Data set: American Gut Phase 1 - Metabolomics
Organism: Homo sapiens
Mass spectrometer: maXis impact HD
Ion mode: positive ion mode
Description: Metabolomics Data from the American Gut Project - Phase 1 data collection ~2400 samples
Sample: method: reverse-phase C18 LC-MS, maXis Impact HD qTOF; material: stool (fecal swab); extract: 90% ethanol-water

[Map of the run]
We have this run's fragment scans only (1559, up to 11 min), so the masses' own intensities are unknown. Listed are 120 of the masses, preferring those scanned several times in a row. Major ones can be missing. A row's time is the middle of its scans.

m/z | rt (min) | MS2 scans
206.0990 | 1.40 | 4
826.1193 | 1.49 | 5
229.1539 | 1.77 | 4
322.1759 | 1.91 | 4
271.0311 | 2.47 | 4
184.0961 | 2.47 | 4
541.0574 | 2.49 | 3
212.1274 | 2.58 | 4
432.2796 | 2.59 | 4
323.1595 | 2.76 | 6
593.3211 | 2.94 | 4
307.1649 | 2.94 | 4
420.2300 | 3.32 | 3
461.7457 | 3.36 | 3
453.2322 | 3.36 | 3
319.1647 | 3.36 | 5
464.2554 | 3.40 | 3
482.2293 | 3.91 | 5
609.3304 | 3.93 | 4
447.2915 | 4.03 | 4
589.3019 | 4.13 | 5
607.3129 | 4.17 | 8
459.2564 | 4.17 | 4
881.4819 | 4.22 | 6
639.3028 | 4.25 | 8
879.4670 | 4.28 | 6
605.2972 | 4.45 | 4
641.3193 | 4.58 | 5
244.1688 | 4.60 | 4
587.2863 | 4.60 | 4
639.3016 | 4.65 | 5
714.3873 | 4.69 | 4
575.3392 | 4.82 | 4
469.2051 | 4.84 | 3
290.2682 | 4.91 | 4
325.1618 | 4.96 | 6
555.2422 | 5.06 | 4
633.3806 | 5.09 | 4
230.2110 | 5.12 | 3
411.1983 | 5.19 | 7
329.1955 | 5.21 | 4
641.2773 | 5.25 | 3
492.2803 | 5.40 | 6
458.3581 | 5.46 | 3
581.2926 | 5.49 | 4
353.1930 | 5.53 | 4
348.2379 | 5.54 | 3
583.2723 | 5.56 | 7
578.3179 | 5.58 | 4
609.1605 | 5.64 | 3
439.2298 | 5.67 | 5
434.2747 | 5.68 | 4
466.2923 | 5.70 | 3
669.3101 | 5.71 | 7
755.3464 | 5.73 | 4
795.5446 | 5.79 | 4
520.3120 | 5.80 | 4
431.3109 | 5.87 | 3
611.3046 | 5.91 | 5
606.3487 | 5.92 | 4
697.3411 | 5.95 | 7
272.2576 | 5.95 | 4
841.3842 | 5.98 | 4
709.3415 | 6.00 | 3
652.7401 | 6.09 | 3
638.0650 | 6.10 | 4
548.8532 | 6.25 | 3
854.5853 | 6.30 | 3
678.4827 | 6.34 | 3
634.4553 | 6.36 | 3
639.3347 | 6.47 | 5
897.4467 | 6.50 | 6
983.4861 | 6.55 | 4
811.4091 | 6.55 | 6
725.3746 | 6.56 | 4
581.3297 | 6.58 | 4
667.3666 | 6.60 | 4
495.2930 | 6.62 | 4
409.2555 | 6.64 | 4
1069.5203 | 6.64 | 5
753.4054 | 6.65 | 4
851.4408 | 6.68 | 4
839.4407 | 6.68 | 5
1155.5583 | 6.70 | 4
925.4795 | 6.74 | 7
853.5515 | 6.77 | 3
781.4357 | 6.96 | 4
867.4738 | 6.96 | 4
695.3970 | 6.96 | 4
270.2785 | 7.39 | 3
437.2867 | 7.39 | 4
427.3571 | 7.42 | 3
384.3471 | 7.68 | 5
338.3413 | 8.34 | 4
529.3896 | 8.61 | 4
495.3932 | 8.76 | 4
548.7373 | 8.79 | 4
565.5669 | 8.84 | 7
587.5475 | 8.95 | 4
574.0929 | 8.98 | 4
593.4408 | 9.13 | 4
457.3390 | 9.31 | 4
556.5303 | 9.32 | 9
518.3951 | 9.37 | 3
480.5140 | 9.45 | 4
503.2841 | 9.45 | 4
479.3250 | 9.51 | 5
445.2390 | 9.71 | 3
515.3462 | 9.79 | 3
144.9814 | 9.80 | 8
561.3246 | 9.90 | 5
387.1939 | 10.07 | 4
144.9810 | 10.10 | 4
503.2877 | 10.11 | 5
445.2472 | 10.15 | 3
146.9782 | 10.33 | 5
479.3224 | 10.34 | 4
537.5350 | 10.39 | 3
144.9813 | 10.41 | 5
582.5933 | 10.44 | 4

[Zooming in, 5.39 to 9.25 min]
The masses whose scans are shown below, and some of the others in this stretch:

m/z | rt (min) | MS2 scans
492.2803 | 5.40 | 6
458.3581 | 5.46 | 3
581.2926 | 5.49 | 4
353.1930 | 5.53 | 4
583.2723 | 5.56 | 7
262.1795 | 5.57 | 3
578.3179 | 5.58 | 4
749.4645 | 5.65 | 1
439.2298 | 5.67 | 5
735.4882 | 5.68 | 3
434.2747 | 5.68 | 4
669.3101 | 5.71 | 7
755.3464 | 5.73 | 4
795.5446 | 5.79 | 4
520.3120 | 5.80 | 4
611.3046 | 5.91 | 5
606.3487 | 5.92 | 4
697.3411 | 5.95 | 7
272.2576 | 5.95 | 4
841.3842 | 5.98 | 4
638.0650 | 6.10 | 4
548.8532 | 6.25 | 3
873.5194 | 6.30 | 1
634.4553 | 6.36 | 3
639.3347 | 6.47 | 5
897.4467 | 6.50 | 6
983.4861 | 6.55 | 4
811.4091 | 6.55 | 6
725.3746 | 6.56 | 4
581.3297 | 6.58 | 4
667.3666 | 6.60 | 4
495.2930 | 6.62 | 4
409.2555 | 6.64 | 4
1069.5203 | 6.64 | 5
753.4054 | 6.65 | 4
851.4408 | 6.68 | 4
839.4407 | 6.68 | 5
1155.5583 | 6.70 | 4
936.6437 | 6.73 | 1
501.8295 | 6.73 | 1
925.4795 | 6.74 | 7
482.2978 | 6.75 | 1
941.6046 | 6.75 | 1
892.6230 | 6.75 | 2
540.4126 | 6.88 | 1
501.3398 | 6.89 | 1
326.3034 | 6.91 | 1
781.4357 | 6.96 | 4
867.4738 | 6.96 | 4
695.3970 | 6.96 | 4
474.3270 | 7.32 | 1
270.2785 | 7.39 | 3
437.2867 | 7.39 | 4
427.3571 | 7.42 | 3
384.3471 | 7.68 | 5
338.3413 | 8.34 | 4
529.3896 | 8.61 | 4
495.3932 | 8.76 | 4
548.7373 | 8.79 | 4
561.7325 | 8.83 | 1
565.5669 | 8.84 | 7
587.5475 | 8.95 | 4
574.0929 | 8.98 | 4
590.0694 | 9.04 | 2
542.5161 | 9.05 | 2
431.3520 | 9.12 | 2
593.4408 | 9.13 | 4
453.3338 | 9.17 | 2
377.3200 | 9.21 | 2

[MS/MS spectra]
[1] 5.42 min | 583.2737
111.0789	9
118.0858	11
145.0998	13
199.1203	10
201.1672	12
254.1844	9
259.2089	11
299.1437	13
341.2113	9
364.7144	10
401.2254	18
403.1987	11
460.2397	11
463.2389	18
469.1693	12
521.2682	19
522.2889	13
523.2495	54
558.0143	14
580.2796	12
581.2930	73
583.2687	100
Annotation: Tentative composition C27H44NaO12+. A better scan would help confirm this.

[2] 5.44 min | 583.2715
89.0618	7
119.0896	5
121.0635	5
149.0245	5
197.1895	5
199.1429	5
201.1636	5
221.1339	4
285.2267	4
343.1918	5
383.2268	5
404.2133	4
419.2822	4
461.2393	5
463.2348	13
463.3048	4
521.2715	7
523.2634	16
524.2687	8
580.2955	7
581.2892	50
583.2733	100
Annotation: Tentative composition C27H44NaO12+. A better scan would help confirm this.

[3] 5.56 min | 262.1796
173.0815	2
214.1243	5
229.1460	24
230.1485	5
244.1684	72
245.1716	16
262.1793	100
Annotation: Tentative composition C16H24NO2+. A better scan would help confirm this.
Assigned peaks: 262.1793 = C16H24NO2+ (precursor) | 244.1684 = C16H22NO+ (loss of H2O) | 229.1460 = C15H19NO+•

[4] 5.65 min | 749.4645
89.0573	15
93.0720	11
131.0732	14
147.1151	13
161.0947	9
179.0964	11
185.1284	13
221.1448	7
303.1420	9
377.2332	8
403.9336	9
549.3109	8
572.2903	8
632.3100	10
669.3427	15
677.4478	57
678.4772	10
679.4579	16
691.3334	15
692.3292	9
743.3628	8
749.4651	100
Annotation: Tentative composition C36H70NaO14+. This ion alone may not settle the call.

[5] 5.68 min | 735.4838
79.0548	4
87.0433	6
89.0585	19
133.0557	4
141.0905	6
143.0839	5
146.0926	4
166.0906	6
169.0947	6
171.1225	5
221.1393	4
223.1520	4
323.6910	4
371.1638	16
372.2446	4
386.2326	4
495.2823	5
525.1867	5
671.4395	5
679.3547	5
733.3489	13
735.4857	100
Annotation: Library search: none. Formula: undetermined. Fragments with one fitting formula: 89.0585 C4H9O2+, 87.0433 C4H7O2+, 79.0548 C6H7+. Often a marker: 89.0585 (polyethylene glycol unit); isomers are possible.

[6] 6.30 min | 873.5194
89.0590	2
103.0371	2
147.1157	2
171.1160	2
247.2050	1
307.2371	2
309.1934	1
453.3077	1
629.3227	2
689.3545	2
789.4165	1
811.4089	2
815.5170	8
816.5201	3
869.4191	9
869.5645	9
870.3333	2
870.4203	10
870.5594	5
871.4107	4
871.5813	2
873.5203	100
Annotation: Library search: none. Formula: undetermined. Fragments with one fitting formula: 171.1160 C13H15+, 147.1157 C11H15+, 89.0590 C4H9O2+. Often a marker: 89.0590 (polyethylene glycol unit); isomers are possible.

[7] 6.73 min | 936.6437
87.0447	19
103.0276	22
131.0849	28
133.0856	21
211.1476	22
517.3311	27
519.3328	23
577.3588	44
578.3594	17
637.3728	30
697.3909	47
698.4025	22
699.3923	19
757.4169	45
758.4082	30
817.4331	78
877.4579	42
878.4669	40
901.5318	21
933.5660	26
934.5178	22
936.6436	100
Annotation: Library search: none. Formula: undetermined. Fragments with one fitting formula: 131.0849 C10H11+, 87.0447 C4H7O2+.

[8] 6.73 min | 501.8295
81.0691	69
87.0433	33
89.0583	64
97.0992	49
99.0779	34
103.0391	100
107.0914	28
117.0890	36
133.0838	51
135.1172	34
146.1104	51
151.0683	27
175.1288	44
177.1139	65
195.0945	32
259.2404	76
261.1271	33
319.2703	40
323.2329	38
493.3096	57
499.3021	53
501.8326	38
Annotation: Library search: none. Formula: undetermined. Fragments with one fitting formula: 135.1172 C10H15+, 103.0391 C4H7O3+, 87.0433 C4H7O2+, 81.0691 C6H9+.

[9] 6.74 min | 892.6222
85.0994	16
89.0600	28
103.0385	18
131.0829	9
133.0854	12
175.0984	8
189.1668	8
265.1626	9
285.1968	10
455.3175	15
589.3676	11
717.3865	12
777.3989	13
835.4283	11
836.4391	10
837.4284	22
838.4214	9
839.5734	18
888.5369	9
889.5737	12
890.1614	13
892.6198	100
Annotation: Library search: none. Formula: undetermined. Fragments with one fitting formula: 103.0385 C4H7O3+, 89.0600 C4H9O2+. Often a marker: 89.0600 (polyethylene glycol unit); isomers are possible.

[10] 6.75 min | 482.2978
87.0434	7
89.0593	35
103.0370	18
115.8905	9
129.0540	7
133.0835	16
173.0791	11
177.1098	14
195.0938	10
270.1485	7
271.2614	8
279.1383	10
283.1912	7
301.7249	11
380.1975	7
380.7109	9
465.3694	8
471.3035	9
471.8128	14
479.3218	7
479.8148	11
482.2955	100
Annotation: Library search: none. Formula: undetermined. Fragments with one fitting formula: 89.0593 C4H9O2+, 87.0434 C4H7O2+. Often a marker: 89.0593 (polyethylene glycol unit); isomers are possible.

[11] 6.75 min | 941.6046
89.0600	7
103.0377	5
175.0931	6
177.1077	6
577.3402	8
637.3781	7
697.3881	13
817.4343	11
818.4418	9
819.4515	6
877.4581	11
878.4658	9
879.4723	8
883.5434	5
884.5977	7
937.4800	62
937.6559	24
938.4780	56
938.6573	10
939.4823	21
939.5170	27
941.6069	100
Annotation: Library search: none. Formula: undetermined. Fragments with one fitting formula: 89.0600 C4H9O2+.

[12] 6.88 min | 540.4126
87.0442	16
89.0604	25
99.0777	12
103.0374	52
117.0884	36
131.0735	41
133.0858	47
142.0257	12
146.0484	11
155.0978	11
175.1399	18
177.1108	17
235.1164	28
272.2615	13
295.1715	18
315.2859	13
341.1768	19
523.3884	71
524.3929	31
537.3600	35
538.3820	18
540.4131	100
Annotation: Tentative composition C27H58NO9+. A better scan would help confirm this.

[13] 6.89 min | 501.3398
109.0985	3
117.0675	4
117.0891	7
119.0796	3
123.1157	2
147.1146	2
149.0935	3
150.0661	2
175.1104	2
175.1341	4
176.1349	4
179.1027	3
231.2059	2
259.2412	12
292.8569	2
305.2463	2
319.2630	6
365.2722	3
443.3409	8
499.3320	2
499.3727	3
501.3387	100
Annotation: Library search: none. Formula: undetermined.

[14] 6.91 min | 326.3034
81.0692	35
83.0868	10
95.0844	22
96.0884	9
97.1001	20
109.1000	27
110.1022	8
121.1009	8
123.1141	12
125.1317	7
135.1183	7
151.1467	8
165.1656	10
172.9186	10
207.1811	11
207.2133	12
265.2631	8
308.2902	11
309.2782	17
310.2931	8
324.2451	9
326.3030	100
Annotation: The ion is C20H40NO2+.

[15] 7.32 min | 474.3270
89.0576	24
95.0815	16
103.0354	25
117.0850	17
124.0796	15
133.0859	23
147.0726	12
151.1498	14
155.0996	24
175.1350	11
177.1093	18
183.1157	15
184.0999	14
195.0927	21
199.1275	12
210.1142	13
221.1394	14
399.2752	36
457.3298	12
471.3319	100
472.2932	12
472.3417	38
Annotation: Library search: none. Formula: undetermined. Fragments with one fitting formula: 133.0859 C6H13O3+. Often a marker: 133.0859 (polyethylene glycol unit); isomers are possible.

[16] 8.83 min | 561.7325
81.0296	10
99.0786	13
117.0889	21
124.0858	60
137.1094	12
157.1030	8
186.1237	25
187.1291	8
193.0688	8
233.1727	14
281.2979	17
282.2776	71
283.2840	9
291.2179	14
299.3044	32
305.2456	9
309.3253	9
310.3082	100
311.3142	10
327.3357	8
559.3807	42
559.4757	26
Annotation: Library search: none. Formula: undetermined. Fragments with one fitting formula: 124.0858 C6H10N3+.

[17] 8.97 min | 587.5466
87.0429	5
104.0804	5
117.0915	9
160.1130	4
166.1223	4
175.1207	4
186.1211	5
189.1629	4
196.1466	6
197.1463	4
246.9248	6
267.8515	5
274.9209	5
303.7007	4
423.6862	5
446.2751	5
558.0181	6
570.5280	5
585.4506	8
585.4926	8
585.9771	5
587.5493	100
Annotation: The ion is C36H72N2NaO2+. This ion alone may not settle the call.

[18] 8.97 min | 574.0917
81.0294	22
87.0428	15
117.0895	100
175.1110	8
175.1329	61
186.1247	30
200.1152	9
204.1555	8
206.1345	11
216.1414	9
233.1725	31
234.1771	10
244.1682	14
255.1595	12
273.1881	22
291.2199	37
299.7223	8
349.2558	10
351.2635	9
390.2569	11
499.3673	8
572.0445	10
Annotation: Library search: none. Formula: undetermined.

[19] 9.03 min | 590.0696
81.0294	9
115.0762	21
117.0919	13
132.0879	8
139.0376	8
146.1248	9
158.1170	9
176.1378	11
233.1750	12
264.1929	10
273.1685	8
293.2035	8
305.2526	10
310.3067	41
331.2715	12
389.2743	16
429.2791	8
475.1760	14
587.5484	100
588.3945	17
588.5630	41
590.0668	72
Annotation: Likely inorganic or metal-containing ion. A better scan would help confirm this.

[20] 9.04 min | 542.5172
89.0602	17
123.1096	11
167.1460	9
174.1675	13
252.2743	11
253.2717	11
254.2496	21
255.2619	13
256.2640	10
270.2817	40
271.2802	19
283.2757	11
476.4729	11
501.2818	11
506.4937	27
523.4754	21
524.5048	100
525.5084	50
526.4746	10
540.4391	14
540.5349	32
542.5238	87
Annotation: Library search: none. Formula: undetermined. Losses from the precursor: H2O to 524.5048, 2 H2O to 506.4937. Fragments with one fitting formula: 89.0602 C4H9O2+. Often a marker: 89.0602 (polyethylene glycol unit); isomers are possible.

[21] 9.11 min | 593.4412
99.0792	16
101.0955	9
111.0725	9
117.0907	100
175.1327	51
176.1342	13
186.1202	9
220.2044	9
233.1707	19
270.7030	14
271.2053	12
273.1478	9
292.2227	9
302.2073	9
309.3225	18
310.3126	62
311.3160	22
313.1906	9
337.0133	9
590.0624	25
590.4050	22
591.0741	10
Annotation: Tentative composition C35H61O7+. Much of the strong signal is not assigned to this ion.

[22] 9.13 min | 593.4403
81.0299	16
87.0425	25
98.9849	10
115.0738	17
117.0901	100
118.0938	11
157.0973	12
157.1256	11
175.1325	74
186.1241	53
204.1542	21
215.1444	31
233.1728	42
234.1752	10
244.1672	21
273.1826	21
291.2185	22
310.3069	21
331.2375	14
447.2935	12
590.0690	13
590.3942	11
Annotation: Tentatively the lipid HexCer 24:1;O3 (C30H57NO9, [M+NH4]+). A better scan would help confirm this.
Assigned peaks: 447.2935 = C23H43O8+ | 291.2185 = C18H29NO2+• | 175.1325 = C9H19O3+ | 157.0973 = C7H13N2O2+ | 117.0901 = C6H13O2+

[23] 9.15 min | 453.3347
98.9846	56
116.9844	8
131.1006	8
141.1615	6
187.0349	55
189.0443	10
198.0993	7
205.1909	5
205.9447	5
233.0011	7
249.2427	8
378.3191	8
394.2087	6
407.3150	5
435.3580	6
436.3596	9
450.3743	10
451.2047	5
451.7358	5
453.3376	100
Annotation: Tentative composition C30H45O3+. A better scan would help confirm this. Much of the strong signal is not assigned to this ion.

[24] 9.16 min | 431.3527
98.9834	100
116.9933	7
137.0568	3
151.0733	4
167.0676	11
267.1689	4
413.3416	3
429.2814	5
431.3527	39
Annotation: Tentative composition C28H47O3+. A better scan would help confirm this. Much of the strong signal is not assigned to this ion.

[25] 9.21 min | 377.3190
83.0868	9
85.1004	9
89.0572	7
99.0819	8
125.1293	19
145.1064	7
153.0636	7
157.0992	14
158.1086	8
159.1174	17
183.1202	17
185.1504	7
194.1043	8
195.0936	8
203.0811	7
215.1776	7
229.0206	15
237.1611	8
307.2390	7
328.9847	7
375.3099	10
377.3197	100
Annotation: The ion is C28H41+. A better scan would help confirm this.

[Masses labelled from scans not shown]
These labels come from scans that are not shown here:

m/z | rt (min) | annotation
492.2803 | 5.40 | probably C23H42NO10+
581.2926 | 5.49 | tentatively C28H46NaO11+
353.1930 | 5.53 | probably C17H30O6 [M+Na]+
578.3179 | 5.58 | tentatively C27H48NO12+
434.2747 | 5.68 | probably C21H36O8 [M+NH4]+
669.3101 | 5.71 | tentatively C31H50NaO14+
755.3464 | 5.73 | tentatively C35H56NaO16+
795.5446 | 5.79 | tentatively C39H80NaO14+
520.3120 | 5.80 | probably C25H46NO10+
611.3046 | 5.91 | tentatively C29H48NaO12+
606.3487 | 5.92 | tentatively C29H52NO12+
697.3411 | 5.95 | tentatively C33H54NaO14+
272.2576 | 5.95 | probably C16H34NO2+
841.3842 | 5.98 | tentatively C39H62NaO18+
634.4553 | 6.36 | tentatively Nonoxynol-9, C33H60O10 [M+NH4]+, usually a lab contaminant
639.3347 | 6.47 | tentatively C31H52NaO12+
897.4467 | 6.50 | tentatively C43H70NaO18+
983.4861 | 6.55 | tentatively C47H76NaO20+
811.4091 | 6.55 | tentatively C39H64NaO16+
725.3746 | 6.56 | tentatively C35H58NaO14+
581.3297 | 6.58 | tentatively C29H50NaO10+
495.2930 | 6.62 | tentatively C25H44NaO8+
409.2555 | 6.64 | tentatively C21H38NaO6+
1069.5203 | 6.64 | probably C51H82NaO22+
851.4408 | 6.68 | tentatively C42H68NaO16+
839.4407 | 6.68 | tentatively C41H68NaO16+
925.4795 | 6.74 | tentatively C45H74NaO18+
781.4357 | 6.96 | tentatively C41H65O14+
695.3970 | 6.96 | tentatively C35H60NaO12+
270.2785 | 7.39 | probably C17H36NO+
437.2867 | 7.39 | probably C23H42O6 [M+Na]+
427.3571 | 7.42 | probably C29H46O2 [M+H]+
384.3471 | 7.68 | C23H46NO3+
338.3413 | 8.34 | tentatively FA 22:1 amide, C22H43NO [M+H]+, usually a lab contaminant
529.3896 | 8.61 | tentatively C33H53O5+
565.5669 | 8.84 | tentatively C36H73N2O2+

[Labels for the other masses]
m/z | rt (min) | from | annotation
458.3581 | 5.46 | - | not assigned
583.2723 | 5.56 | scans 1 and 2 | tentatively C27H44NaO12+
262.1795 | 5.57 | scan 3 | tentatively C16H24NO2+
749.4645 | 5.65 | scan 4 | tentatively C36H70NaO14+
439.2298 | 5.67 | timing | probably [M+Na]+ of the molecule that gives 434.2747 (C21H36O8)
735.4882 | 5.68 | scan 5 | not assigned
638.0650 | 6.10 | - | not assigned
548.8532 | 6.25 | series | likely an ethoxylated polymer, one of a series 44.026 Da apart in neutral mass
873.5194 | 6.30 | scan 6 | not assigned
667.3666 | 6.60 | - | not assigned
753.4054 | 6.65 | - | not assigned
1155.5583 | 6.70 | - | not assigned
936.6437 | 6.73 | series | likely an ethoxylated polymer, one of a series 44.026 Da apart in neutral mass
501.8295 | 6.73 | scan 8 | not assigned
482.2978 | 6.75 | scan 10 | not assigned
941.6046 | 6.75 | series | likely an ethoxylated polymer, one of a series 44.026 Da apart in neutral mass
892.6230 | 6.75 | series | likely an ethoxylated polymer, one of a series 44.026 Da apart in neutral mass
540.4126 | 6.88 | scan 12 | tentatively C27H58NO9+, in a PEG-type series, so probably a contaminant
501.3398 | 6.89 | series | likely an ethoxylated polymer, one of a series 44.026 Da apart in neutral mass
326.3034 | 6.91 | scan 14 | probably C20H40NO2+
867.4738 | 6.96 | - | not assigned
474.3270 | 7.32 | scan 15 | not assigned
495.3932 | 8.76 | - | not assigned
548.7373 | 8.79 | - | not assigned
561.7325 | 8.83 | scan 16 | not assigned
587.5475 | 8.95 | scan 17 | probably C36H72N2NaO2+
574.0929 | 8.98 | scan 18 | not assigned
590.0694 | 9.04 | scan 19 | probably an inorganic or metal-containing ion
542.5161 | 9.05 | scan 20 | not assigned
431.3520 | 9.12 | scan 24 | tentatively C28H47O3+ (the spectrum may be mixed)
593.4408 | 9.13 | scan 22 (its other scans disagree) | tentatively HexCer 24:1;O3, C30H57NO9 [M+NH4]+
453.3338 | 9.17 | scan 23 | tentatively C30H45O3+ (the spectrum may be mixed)
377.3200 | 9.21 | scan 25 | probably C28H41+

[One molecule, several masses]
- At 5.68 min, 2 masses probably come from one molecule, C21H36O8: 434.2747 [M+NH4]+ and 439.2298 [M+Na]+.